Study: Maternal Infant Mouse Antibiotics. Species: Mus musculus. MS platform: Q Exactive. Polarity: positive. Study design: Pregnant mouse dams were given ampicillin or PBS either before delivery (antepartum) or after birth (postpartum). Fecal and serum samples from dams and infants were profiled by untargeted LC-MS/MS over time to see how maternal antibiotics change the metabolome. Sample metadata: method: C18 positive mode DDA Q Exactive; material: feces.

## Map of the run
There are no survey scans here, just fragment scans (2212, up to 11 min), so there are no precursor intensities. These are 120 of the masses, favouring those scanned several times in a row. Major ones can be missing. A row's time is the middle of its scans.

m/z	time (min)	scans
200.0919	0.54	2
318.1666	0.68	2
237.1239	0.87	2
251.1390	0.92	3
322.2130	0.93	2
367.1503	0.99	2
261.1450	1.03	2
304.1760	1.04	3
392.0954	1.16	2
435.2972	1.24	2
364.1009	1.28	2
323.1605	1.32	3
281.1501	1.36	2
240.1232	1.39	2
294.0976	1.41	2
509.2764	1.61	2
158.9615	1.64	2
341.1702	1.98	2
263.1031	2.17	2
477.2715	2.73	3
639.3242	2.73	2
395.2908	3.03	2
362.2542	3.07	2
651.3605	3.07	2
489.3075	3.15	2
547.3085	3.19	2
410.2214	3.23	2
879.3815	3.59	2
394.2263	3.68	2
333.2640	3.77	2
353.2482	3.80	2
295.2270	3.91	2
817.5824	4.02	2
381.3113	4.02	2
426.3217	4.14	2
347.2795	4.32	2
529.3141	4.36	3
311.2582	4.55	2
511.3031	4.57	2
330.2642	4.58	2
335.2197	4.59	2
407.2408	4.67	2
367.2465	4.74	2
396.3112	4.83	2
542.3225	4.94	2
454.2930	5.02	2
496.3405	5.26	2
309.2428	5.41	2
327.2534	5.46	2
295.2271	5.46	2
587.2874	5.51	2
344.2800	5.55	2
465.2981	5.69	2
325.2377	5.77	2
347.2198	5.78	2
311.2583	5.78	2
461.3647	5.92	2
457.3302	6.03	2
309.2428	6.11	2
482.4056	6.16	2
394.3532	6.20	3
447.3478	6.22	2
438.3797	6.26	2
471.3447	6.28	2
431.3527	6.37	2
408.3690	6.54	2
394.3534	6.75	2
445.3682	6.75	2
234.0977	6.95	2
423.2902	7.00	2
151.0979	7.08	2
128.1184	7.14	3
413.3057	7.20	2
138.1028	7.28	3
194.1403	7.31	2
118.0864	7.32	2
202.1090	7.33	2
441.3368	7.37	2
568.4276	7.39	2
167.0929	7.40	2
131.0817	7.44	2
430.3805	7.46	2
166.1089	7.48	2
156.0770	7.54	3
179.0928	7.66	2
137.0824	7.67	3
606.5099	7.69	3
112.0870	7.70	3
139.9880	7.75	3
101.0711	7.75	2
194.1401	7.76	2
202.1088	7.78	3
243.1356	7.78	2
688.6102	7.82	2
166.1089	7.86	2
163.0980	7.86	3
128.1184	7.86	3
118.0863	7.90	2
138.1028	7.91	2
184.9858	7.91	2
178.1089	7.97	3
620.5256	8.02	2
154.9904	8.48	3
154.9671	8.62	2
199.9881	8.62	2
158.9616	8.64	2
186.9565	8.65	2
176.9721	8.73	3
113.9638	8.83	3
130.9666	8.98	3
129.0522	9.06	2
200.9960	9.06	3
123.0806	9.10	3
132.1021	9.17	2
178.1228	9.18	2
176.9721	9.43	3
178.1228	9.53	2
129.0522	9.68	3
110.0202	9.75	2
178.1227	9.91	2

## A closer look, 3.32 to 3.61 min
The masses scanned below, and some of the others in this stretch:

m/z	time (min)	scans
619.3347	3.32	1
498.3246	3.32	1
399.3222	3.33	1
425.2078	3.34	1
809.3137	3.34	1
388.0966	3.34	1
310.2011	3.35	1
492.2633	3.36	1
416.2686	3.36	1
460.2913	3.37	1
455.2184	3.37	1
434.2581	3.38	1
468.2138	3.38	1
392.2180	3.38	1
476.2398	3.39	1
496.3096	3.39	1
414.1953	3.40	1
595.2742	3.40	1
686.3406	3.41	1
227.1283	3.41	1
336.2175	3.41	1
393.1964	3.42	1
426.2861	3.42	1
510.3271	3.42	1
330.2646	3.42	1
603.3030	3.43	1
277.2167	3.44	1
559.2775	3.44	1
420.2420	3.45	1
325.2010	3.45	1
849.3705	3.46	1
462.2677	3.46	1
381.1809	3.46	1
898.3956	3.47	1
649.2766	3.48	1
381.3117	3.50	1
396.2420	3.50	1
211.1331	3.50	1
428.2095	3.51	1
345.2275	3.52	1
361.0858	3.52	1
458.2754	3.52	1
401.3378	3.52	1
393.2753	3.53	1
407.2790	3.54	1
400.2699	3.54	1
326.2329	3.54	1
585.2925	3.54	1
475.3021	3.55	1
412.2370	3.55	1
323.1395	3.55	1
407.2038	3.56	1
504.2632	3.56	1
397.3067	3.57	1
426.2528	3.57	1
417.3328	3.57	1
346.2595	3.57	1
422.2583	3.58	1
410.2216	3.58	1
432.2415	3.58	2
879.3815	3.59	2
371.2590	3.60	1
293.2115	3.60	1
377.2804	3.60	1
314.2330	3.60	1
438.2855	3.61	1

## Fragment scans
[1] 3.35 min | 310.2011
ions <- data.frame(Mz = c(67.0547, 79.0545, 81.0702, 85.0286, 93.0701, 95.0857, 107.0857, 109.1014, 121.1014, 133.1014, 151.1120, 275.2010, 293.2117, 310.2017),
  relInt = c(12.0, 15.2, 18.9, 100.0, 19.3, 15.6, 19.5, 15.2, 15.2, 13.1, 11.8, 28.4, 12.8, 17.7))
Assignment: Tentative composition C17H28NO4+. Likely class: Fatty Acyls. This scan alone may not settle the call.
Fragment ions: 67.0547 = C5H7+; 79.0545 = C6H7+; 81.0702 = C6H9+; 85.0286 = C4H5O2+; 93.0701 = C7H9+; 95.0857 = C7H11+; 107.0857 = C8H11+; 109.1014 = C8H13+; 133.1014 = C10H13+; 151.1120 = C10H15O+; 310.2017 = C17H28NO4+ precursor

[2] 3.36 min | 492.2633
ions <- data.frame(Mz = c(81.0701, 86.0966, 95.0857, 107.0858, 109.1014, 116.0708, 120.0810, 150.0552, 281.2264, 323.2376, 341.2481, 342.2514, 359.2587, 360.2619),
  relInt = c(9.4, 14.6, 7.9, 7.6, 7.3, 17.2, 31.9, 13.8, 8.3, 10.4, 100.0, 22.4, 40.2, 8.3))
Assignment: Tentative composition C23H42NO8S+.

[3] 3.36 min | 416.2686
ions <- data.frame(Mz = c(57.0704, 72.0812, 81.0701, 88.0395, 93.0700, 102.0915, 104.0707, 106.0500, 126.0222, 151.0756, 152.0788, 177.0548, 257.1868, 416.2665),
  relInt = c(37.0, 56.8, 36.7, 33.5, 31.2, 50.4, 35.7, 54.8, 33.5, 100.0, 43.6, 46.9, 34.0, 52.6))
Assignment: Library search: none. No formula scored well. Low-mass fragments fit 151.0756 C9H11O2+, 106.0500 C3H8NO3+, 104.0707 C4H10NO2+, 102.0915 C5H12NO+, 93.0700 C7H9+, 88.0395 C3H6NO2+, 81.0701 C6H9+, 72.0812 C4H10N+, 57.0704 C4H9+.

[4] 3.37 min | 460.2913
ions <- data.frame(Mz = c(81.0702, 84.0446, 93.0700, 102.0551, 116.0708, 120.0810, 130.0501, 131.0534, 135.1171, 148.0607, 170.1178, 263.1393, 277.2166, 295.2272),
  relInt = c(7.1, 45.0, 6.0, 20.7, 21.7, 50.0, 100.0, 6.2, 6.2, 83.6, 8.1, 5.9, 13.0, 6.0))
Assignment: Tentative composition C23H42NO8+.
Fragment ions: 81.0702 = C6H9+; 84.0446 = C4H6NO+; 93.0700 = C7H9+; 102.0551 = C4H8NO2+; 116.0708 = C5H10NO2+; 120.0810 = C8H10N+; 130.0501 = C5H8NO3+; 135.1171 = C10H15+; 148.0607 = C5H10NO4+; 170.1178 = C9H16NO2+; 277.2166 = C18H29O2+; 295.2272 = C18H31O3+

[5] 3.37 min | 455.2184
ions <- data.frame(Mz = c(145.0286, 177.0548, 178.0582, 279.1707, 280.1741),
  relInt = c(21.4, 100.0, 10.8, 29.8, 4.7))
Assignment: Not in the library, but it fragments like Diferuloyl putrescine (COc1cc(C=CC(=O)NCCCCNC(=O)C=Cc2ccc(O)c(OC)c2)ccc1O) offset by +14.0157 = +CH2. So [M+H]+ of C25H30N2O6. Probably one more CH2 (methylated form or homolog); the site is not known. The link is tentative.
Fragment ions: 145.0286 = C9H5O2+; 177.0548 = C10H9O3+; 279.1707 = C15H23N2O3+

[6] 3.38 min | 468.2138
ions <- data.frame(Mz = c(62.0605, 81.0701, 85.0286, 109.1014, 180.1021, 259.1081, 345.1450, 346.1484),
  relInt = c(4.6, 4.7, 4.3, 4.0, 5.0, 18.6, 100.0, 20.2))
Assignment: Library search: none. Tentative formulas, best first: C25H30N3O6+ 0.59. If right, neutral C25H29N3O6, [M+H]+. Under C25H30N3O6+: fragment formulas: 345.1450 C18H21N2O5+, 259.1081 C14H15N2O3+, 180.1021 C10H14NO2+, 109.1014 C8H13+, 85.0286 C4H5O2+, 81.0701 C6H9+, 62.0605 C2H8NO+.

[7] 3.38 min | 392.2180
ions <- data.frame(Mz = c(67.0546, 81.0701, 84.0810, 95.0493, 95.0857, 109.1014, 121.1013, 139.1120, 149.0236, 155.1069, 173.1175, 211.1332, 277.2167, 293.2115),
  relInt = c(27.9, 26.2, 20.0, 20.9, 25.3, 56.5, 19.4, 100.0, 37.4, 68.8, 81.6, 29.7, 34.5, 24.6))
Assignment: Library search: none. Tentative formulas, best first: C20H30N3O5+ 0.43. Low-mass fragments fit 173.1175 C9H17O3+, 155.1069 C9H15O2+, 139.1120 C9H15O+, 109.1014 C8H13+, 95.0857 C7H11+, 95.0493 C6H7O+, 84.0810 C5H10N+, 81.0701 C6H9+, 67.0546 C5H7+. Possible markers: 84.0810 (lysine or pipecolate immonium).

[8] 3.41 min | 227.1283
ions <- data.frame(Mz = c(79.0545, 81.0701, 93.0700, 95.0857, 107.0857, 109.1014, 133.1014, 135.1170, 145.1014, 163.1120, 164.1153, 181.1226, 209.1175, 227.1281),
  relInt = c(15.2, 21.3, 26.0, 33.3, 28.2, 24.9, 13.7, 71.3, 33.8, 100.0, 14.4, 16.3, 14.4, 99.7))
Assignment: Level 3: related to the [M+H]+ ion of Dodecanedioic acid, O=C(O)CCCCCCCCCCC(=O)O, with -H4 (-4.0313 Da). That gives C12H18O4 ([M+H]+). The scaffold is a hypothesis.
Fragment ions: 79.0545 = C6H7+; 81.0701 = C6H9+; 93.0700 = C7H9+; 95.0857 = C7H11+; 107.0857 = C8H11+; 109.1014 = C8H13+; 133.1014 = C10H13+ loss of C2H6O4; 135.1170 = C10H15+ loss of C2H4O4; 145.1014 = C11H13+; 163.1120 = C11H15O+ loss of CH2O2 + H2O; 181.1226 = C11H17O2+ loss of CH2O2; 209.1175 = C12H17O3+ loss of H2O; 227.1281 = C12H19O4+ precursor

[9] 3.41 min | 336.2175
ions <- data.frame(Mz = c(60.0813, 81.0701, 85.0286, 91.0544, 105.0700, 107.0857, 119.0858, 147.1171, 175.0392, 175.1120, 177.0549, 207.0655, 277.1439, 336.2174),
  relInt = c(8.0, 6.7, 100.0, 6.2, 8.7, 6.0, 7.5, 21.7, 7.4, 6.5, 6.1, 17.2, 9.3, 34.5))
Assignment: Composition C19H30NO4+; not identified further. Likely class: Fatty Acyls.
Fragment ions: 60.0813 = C3H10N+; 81.0701 = C6H9+; 85.0286 = C4H5O2+; 91.0544 = C7H7+; 105.0700 = C8H9+; 107.0857 = C8H11+; 119.0858 = C9H11+; 147.1171 = C11H15+; 175.0392 = C10H7O3+; 175.1120 = C12H15O+; 177.0549 = C10H9O3+; 207.0655 = C11H11O4+; 277.1439 = C16H21O4+ loss of C3H9N; 336.2174 = C19H30NO4+ precursor

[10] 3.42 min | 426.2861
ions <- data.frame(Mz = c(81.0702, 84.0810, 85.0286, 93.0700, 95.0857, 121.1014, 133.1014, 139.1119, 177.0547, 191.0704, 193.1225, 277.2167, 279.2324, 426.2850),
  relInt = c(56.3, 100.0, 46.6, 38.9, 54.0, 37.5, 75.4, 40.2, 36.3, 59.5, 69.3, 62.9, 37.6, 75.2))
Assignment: Level 3: CAR 16:3;O2 | C23H39NO6 | [M+H]+. Only the carbons, unsaturation and extra oxygens of the chain are known.
Fragment ions: 81.0702 = C6H9+; 84.0810 = C5H10N+; 85.0286 = C4H5O2+; 93.0700 = C7H9+; 95.0857 = C7H11+; 133.1014 = C10H13+; 139.1119 = C9H15O+; 177.0547 = C10H9O3+; 191.0704 = C11H11O3+; 193.1225 = C12H17O2+; 277.2167 = C18H29O2+; 279.2324 = C18H31O2+; 426.2850 = C23H40NO6+ precursor

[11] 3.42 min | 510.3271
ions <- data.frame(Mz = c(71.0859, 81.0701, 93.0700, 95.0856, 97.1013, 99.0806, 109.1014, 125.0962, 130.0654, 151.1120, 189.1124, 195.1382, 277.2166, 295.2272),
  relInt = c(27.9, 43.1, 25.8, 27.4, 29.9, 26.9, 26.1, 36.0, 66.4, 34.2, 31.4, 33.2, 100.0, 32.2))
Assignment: Composition C24H48NO10+; not identified further.
Fragment ions: 71.0859 = C5H11+; 81.0701 = C6H9+; 93.0700 = C7H9+; 95.0856 = C7H11+; 97.1013 = C7H13+; 99.0806 = C6H11O+; 109.1014 = C8H13+; 125.0962 = C8H13O+; 151.1120 = C10H15O+; 189.1124 = C9H17O4+; 195.1382 = C12H19O2+; 277.2166 = C18H29O2+

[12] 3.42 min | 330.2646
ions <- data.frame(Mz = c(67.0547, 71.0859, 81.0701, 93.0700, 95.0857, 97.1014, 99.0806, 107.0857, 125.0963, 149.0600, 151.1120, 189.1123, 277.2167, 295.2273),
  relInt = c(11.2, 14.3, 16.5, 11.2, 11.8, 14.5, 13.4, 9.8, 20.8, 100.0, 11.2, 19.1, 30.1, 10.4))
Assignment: Composition C18H36NO4+; not identified further.
Fragment ions: 67.0547 = C5H7+; 71.0859 = C5H11+; 81.0701 = C6H9+; 93.0700 = C7H9+; 95.0857 = C7H11+; 97.1014 = C7H13+; 99.0806 = C6H11O+; 107.0857 = C8H11+; 125.0963 = C8H13O+; 149.0600 = C9H9O2+; 151.1120 = C10H15O+; 189.1123 = C9H17O4+; 277.2167 = C18H29O2+ loss of 2 H2O + NH3; 295.2273 = C18H31O3+ loss of H2O + NH3

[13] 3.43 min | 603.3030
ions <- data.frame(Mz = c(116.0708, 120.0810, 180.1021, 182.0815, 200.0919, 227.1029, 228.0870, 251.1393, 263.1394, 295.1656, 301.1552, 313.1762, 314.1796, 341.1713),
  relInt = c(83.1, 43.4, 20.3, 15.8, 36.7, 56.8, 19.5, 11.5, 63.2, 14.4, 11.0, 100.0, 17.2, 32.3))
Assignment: Ion C30H43N4O9+, likely [M+H]+ of C30H42N4O9; structure open.
Fragment ions: 116.0708 = C5H10NO2+; 120.0810 = C8H10N+; 180.1021 = C10H14NO2+; 182.0815 = C9H12NO3+; 200.0919 = C9H14NO4+; 227.1029 = C10H15N2O4+; 228.0870 = C10H14NO5+; 251.1393 = C13H19N2O3+; 263.1394 = C14H19N2O3+; 295.1656 = C15H23N2O4+; 301.1552 = C17H21N2O3+; 313.1762 = C15H25N2O5+; 341.1713 = C16H25N2O6+

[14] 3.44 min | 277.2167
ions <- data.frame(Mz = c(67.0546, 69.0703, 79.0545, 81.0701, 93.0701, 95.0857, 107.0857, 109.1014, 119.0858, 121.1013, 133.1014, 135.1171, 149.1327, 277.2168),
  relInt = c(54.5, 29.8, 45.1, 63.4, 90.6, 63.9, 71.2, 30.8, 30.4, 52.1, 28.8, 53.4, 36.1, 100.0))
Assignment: Composition C18H29O2+; not identified further.
Fragment ions: 67.0546 = C5H7+; 69.0703 = C5H9+; 79.0545 = C6H7+; 81.0701 = C6H9+; 93.0701 = C7H9+; 95.0857 = C7H11+; 107.0857 = C8H11+; 109.1014 = C8H13+; 119.0858 = C9H11+; 133.1014 = C10H13+; 135.1171 = C10H15+; 149.1327 = C11H17+; 277.2168 = C18H29O2+ precursor

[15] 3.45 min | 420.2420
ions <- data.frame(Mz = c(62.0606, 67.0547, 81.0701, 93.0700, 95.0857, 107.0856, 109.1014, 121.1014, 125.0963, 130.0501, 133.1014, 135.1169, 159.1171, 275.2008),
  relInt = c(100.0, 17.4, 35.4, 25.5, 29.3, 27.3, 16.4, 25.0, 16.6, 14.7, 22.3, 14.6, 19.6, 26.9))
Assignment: Tentative composition C20H38NO6S+.
Fragment ions: 62.0606 = C2H8NO+; 67.0547 = C5H7+; 81.0701 = C6H9+; 93.0700 = C7H9+; 95.0857 = C7H11+; 107.0856 = C8H11+; 109.1014 = C8H13+; 125.0963 = C8H13O+; 130.0501 = C5H8NO3+; 133.1014 = C10H13+; 135.1169 = C10H15+; 159.1171 = C12H15+; 275.2008 = C18H27O2+

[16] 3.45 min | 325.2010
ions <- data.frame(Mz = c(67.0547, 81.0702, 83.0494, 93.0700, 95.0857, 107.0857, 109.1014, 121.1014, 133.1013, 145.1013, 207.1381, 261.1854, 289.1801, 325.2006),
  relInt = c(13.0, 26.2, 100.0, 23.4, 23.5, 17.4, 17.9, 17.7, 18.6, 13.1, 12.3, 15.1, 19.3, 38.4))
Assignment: Composition C18H29O5+; not identified further.
Fragment ions: 67.0547 = C5H7+; 81.0702 = C6H9+; 83.0494 = C5H7O+; 93.0700 = C7H9+; 95.0857 = C7H11+; 107.0857 = C8H11+; 109.1014 = C8H13+; 133.1013 = C10H13+; 145.1013 = C11H13+; 207.1381 = C13H19O2+; 261.1854 = C17H25O2+ loss of CH2O2 + H2O; 289.1801 = C18H25O3+ loss of 2 H2O; 325.2006 = C18H29O5+ precursor

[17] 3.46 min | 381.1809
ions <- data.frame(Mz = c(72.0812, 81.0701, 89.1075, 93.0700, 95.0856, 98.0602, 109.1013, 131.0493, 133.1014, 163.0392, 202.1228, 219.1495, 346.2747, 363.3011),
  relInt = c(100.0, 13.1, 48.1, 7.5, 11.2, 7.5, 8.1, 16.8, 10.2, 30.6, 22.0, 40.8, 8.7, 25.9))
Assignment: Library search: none. Tentative formulas, best first: C22H25N2O4+ 0.40. Low-mass fragments fit 133.1014 C10H13+, 109.1013 C8H13+, 98.0602 C5H8NO+, 95.0856 C7H11+, 93.0700 C7H9+, 89.1075 C4H13N2+, 81.0701 C6H9+, 72.0812 C4H10N+.

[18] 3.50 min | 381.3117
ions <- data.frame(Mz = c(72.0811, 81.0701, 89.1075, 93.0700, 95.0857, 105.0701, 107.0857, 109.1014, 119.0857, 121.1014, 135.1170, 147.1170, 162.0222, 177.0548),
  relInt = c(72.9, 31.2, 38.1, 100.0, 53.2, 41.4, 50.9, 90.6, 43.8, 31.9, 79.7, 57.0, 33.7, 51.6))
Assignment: Tentative composition C22H41N2O3+.
Fragment ions: 72.0811 = C4H10N+; 81.0701 = C6H9+; 89.1075 = C4H13N2+; 93.0700 = C7H9+; 95.0857 = C7H11+; 105.0701 = C8H9+; 107.0857 = C8H11+; 109.1014 = C8H13+; 119.0857 = C9H11+; 135.1170 = C10H15+; 147.1170 = C11H15+; 177.0548 = C10H9O3+

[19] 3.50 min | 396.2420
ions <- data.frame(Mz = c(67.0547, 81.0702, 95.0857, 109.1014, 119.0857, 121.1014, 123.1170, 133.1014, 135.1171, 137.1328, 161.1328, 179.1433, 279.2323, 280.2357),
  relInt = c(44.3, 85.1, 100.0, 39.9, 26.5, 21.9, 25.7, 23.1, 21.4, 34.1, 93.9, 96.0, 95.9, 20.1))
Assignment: Ion C18H38NO6S+, likely [M+NH4]+ of C18H34O6S; structure open.
Fragment ions: 67.0547 = C5H7+; 81.0702 = C6H9+; 95.0857 = C7H11+; 109.1014 = C8H13+; 119.0857 = C9H11+; 123.1170 = C9H15+; 133.1014 = C10H13+; 135.1171 = C10H15+; 137.1328 = C10H17+; 161.1328 = C12H17+; 179.1433 = C12H19O+

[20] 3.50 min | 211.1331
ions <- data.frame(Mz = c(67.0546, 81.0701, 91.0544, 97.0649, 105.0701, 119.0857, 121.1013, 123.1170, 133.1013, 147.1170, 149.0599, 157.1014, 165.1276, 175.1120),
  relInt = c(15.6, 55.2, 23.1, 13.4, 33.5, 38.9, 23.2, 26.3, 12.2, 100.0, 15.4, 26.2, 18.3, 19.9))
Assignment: Composition C12H19O3+; not identified further.
Fragment ions: 67.0546 = C5H7+; 81.0701 = C6H9+; 91.0544 = C7H7+; 97.0649 = C6H9O+; 105.0701 = C8H9+; 119.0857 = C9H11+ loss of C3H8O3; 123.1170 = C9H15+ loss of C3H4O3; 133.1013 = C10H13+ loss of C2H6O3; 147.1170 = C11H15+ loss of CH2O2 + H2O; 149.0599 = C9H9O2+; 157.1014 = C12H13+ loss of 3 H2O; 165.1276 = C11H17O+ loss of CH2O2; 175.1120 = C12H15O+ loss of 2 H2O

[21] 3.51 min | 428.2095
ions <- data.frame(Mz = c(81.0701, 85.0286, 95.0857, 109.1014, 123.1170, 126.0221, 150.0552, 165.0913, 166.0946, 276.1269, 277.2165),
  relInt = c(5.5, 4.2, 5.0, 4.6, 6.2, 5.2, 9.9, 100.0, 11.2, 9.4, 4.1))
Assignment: Composition C21H34NO6S+; not identified further.
Fragment ions: 81.0701 = C6H9+; 85.0286 = C4H5O2+; 95.0857 = C7H11+; 109.1014 = C8H13+; 123.1170 = C9H15+; 126.0221 = C2H8NO3S+; 150.0552 = C8H8NO2+; 165.0913 = C10H13O2+; 276.1269 = C12H22NO4S+; 277.2165 = C18H29O2+

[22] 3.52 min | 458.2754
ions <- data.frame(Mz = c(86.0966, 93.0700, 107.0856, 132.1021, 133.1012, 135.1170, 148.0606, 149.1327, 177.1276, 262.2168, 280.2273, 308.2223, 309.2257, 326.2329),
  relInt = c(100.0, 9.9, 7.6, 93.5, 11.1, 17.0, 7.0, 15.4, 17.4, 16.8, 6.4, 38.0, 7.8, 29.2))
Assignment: Composition C23H40NO8+; not identified further. Likely class: Carboxylic acids and derivatives.
Fragment ions: 86.0966 = C5H12N+; 93.0700 = C7H9+; 107.0856 = C8H11+; 132.1021 = C6H14NO2+; 133.1012 = C10H13+; 135.1170 = C10H15+; 148.0606 = C5H10NO4+; 149.1327 = C11H17+; 177.1276 = C12H17O+; 262.2168 = C17H28NO+; 280.2273 = C17H30NO2+; 308.2223 = C18H30NO3+; 326.2329 = C18H32NO4+

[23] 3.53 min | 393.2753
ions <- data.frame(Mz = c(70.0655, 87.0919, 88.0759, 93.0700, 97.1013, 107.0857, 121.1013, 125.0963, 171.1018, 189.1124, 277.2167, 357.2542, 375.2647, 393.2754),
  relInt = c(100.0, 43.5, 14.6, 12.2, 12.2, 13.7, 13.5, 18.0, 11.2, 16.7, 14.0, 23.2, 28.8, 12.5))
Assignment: Ion C22H37N2O4+, likely [M+H]+ of C22H36N2O4; structure open.
Fragment ions: 70.0655 = C4H8N+; 87.0919 = C4H11N2+; 88.0759 = C4H10NO+; 93.0700 = C7H9+; 97.1013 = C7H13+; 107.0857 = C8H11+; 125.0963 = C8H13O+; 171.1018 = C9H15O3+; 189.1124 = C9H17O4+; 277.2167 = C18H29O2+; 357.2542 = C22H33N2O2+ loss of 2 H2O; 375.2647 = C22H35N2O3+ loss of H2O; 393.2754 = C22H37N2O4+ precursor

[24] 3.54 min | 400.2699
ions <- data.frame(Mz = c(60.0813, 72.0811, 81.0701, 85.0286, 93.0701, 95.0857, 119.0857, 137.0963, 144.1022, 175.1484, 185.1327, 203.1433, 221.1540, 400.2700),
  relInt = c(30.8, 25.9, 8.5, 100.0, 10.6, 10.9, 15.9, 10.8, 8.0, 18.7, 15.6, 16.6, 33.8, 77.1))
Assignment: acylcarnitine; CAR 14:2;O2; C21H37NO6; [M+H]+. Only the carbons, unsaturation and extra oxygens of the chain are known.
Fragment ions: 60.0813 = C3H10N+; 72.0811 = C4H10N+; 81.0701 = C6H9+; 85.0286 = C4H5O2+; 93.0701 = C7H9+; 95.0857 = C7H11+; 119.0857 = C9H11+; 137.0963 = C9H13O+; 144.1022 = C7H14NO2+; 175.1484 = C13H19+; 185.1327 = C14H17+; 203.1433 = C14H19O+; 221.1540 = C14H21O2+; 400.2700 = C21H38NO6+ precursor

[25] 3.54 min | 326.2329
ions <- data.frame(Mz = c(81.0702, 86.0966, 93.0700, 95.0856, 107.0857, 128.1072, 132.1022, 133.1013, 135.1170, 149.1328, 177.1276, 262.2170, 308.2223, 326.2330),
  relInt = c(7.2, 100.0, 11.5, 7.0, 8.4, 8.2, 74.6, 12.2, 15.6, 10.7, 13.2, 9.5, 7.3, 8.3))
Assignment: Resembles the [M+H]+ spectrum of JA-L-Ile (CCC=CCC1C(=O)CCC1CC(=O)NC(C(=O)O)C(C)CC, m/z 324.2169); the precursor differs by +H2. So [M+H]+ of C18H31NO4. The link is tentative.
Fragment ions: 81.0702 = C6H9+; 86.0966 = C5H12N+; 93.0700 = C7H9+; 95.0856 = C7H11+; 107.0857 = C8H11+; 128.1072 = C7H14NO+; 132.1022 = C6H14NO2+; 133.1013 = C10H13+; 135.1170 = C10H15+; 149.1328 = C11H17+; 177.1276 = C12H17O+; 262.2170 = C17H28NO+ loss of CH2O2 + H2O; 308.2223 = C18H30NO3+ loss of H2O; 326.2330 = C18H32NO4+ precursor

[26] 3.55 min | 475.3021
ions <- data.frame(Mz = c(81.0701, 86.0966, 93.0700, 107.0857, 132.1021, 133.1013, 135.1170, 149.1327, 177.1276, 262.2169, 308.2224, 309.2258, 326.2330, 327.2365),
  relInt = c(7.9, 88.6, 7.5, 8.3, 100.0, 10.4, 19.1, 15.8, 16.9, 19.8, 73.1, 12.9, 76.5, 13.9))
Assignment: Ion C23H43N2O8+, likely [M+NH4]+ of C23H39NO8; structure open. Likely class: Carboxylic acids and derivatives.
Chance of each structure for C23H39NO8 [M+NH4]+: CCC=CCC1C(CC(=O)NC(C(=O)O)C(C)CC)CCC1OC1OCC(O)C(O)C1O (in silico): 0.10; other: 0.90
Fragment ions: 81.0701 = C6H9+; 86.0966 = C5H12N+; 93.0700 = C7H9+; 107.0857 = C8H11+; 132.1021 = C6H14NO2+; 133.1013 = C10H13+; 135.1170 = C10H15+; 149.1327 = C11H17+; 177.1276 = C12H17O+; 262.2169 = C17H28NO+; 308.2224 = C18H30NO3+; 326.2330 = C18H32NO4+

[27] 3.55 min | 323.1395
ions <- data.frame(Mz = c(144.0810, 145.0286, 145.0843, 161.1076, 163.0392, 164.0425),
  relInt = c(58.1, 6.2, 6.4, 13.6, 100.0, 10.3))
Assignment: Ion C19H19N2O3+, likely [M+H]+ of C19H18N2O3; structure open. Likely class: Indoles and derivatives.
Chance of each structure for C19H18N2O3 [M+H]+: O=C(C=Cc1ccc(O)c(O)c1)NCCc1c[nH]c2ccccc12: 0.24; O=C(C=Cc1ccc(O)c(O)c1)NCCc1cc2ccccc2[nH]1: 0.08; other: 0.68
Fragment ions: 144.0810 = C10H10N+; 145.0286 = C9H5O2+; 161.1076 = C10H13N2+; 163.0392 = C9H7O3+

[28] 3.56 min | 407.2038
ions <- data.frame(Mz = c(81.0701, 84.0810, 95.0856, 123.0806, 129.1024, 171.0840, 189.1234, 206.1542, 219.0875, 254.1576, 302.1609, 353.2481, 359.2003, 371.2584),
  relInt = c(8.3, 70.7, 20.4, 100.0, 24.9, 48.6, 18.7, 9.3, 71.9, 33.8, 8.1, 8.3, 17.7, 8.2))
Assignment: Ion C18H35N2O4S2+, likely [M+H]+ of C18H34N2O4S2; structure open. Likely class: Carboxylic acids and derivatives.
Chance of each structure for C18H34N2O4S2 [M+H]+: CSCCC(CCCCC(=O)NCCCCC(NC(C)=O)C(=O)O)SC (in silico): 0.12; other: 0.88
Fragment ions: 81.0701 = C6H9+; 84.0810 = C5H10N+; 95.0856 = C7H11+; 123.0806 = C8H11O+; 129.1024 = C6H13N2O+; 171.0840 = C9H15OS+; 189.1234 = C8H17N2O3+; 206.1542 = C13H20NO+; 219.0875 = C10H19OS2+; 254.1576 = C14H24NOS+; 302.1609 = C15H28NOS2+; 359.2003 = C17H31N2O4S+ loss of CH4S

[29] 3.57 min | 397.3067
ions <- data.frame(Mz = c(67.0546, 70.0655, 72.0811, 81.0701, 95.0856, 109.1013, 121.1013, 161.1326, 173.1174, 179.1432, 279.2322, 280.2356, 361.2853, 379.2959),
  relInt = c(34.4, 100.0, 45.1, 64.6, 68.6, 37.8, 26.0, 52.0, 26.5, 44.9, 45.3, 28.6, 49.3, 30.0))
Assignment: Ion C22H41N2O4+, likely [M+H]+ of C22H40N2O4; structure open.
Fragment ions: 67.0546 = C5H7+; 70.0655 = C4H8N+; 72.0811 = C4H10N+; 81.0701 = C6H9+; 95.0856 = C7H11+; 109.1013 = C8H13+; 161.1326 = C12H17+; 173.1174 = C9H17O3+; 179.1432 = C12H19O+; 279.2322 = C18H31O2+; 361.2853 = C22H37N2O2+ loss of 2 H2O; 379.2959 = C22H39N2O3+ loss of H2O

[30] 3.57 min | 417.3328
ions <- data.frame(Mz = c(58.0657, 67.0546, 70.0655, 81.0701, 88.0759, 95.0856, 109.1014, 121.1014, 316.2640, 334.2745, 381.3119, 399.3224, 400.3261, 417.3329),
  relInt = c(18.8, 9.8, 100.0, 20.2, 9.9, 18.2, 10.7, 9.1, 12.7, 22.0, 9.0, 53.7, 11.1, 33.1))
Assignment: Tentative composition C22H45N2O5+. This ion alone may not settle the call.
Fragment ions: 58.0657 = C3H8N+; 67.0546 = C5H7+; 70.0655 = C4H8N+; 81.0701 = C6H9+; 88.0759 = C4H10NO+; 95.0856 = C7H11+; 109.1014 = C8H13+; 316.2640 = C21H34NO+; 334.2745 = C21H36NO2+; 381.3119 = C22H41N2O3+ loss of 2 H2O; 399.3224 = C22H43N2O4+ loss of H2O; 417.3329 = C22H45N2O5+ precursor

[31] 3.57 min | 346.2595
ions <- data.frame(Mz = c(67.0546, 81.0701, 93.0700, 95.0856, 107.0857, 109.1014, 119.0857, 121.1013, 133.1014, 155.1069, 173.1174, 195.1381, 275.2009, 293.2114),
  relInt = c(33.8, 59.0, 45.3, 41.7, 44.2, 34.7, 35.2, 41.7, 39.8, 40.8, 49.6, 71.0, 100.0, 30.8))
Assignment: Ion C18H36NO5+, likely [M+NH4]+ of C18H32O5; structure open. Likely class: Fatty Acyls.
Fragment ions: 67.0546 = C5H7+; 81.0701 = C6H9+; 93.0700 = C7H9+; 95.0856 = C7H11+; 107.0857 = C8H11+; 109.1014 = C8H13+; 119.0857 = C9H11+; 133.1014 = C10H13+; 155.1069 = C9H15O2+; 173.1174 = C9H17O3+; 275.2009 = C18H27O2+; 293.2114 = C18H29O3+ loss of 2 H2O + NH3

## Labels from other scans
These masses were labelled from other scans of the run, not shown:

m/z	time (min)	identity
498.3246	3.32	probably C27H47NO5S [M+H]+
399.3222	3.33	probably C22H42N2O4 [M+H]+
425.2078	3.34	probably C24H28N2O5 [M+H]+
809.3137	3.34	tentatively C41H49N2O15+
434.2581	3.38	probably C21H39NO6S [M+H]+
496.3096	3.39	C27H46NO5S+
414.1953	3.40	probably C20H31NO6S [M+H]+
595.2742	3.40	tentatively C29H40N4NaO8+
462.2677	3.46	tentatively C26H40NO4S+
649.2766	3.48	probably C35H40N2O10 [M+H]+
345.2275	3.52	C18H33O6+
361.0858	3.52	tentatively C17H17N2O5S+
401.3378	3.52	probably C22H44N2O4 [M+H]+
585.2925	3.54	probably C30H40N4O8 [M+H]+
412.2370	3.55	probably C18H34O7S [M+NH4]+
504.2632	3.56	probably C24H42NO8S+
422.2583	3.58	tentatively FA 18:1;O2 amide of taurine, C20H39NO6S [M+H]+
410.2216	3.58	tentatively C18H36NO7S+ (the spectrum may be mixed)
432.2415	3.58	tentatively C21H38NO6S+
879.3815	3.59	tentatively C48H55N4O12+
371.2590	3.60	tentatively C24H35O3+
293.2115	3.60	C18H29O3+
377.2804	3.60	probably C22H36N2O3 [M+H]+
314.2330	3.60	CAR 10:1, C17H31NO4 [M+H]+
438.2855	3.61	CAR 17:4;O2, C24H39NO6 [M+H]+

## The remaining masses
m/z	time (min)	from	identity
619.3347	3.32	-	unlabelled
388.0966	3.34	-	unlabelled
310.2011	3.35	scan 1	tentatively C17H28NO4+
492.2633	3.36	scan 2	tentatively C23H42NO8S+
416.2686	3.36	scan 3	unlabelled
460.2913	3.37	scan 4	tentatively C23H42NO8+
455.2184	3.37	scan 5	probably C25H30N2O6 [M+H]+
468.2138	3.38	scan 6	unlabelled
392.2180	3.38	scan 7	unlabelled
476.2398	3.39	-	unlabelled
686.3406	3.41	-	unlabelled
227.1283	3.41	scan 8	probably C12H18O4 [M+H]+
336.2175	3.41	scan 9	C19H30NO4+
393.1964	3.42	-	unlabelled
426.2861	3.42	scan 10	CAR 16:3;O2, C23H39NO6 [M+H]+
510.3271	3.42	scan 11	C24H48NO10+
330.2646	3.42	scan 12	C18H36NO4+
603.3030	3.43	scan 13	probably C30H42N4O9 [M+H]+
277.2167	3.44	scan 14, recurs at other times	C18H29O2+ (perhaps background, or a peak's tail)
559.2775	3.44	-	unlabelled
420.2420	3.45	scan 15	tentatively C20H38NO6S+
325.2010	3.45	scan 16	C18H29O5+
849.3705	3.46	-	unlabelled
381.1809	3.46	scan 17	unlabelled
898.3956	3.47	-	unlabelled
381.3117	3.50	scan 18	tentatively C22H41N2O3+
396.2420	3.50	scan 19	probably C18H34O6S [M+NH4]+
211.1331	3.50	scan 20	C12H19O3+
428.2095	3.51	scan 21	C21H34NO6S+
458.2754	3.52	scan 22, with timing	probably [M+H]+ of the molecule that gives 475.3021 (C23H39NO8)
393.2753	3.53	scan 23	probably C22H36N2O4 [M+H]+
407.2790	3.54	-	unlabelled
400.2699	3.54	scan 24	CAR 14:2;O2, C21H37NO6 [M+H]+
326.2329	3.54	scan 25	probably C18H31NO4 [M+H]+
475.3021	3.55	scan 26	probably C23H39NO8 [M+NH4]+
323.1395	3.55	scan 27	probably C19H18N2O3 [M+H]+
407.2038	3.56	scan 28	probably C18H34N2O4S2 [M+H]+
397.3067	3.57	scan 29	probably C22H40N2O4 [M+H]+
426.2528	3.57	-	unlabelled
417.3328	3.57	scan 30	tentatively C22H45N2O5+
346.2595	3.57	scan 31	probably C18H32O5 [M+NH4]+

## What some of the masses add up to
- At 3.55 min, 2 masses probably come from one molecule, C23H39NO8: 475.3021 [M+NH4]+ and 458.2754 [M+H]+.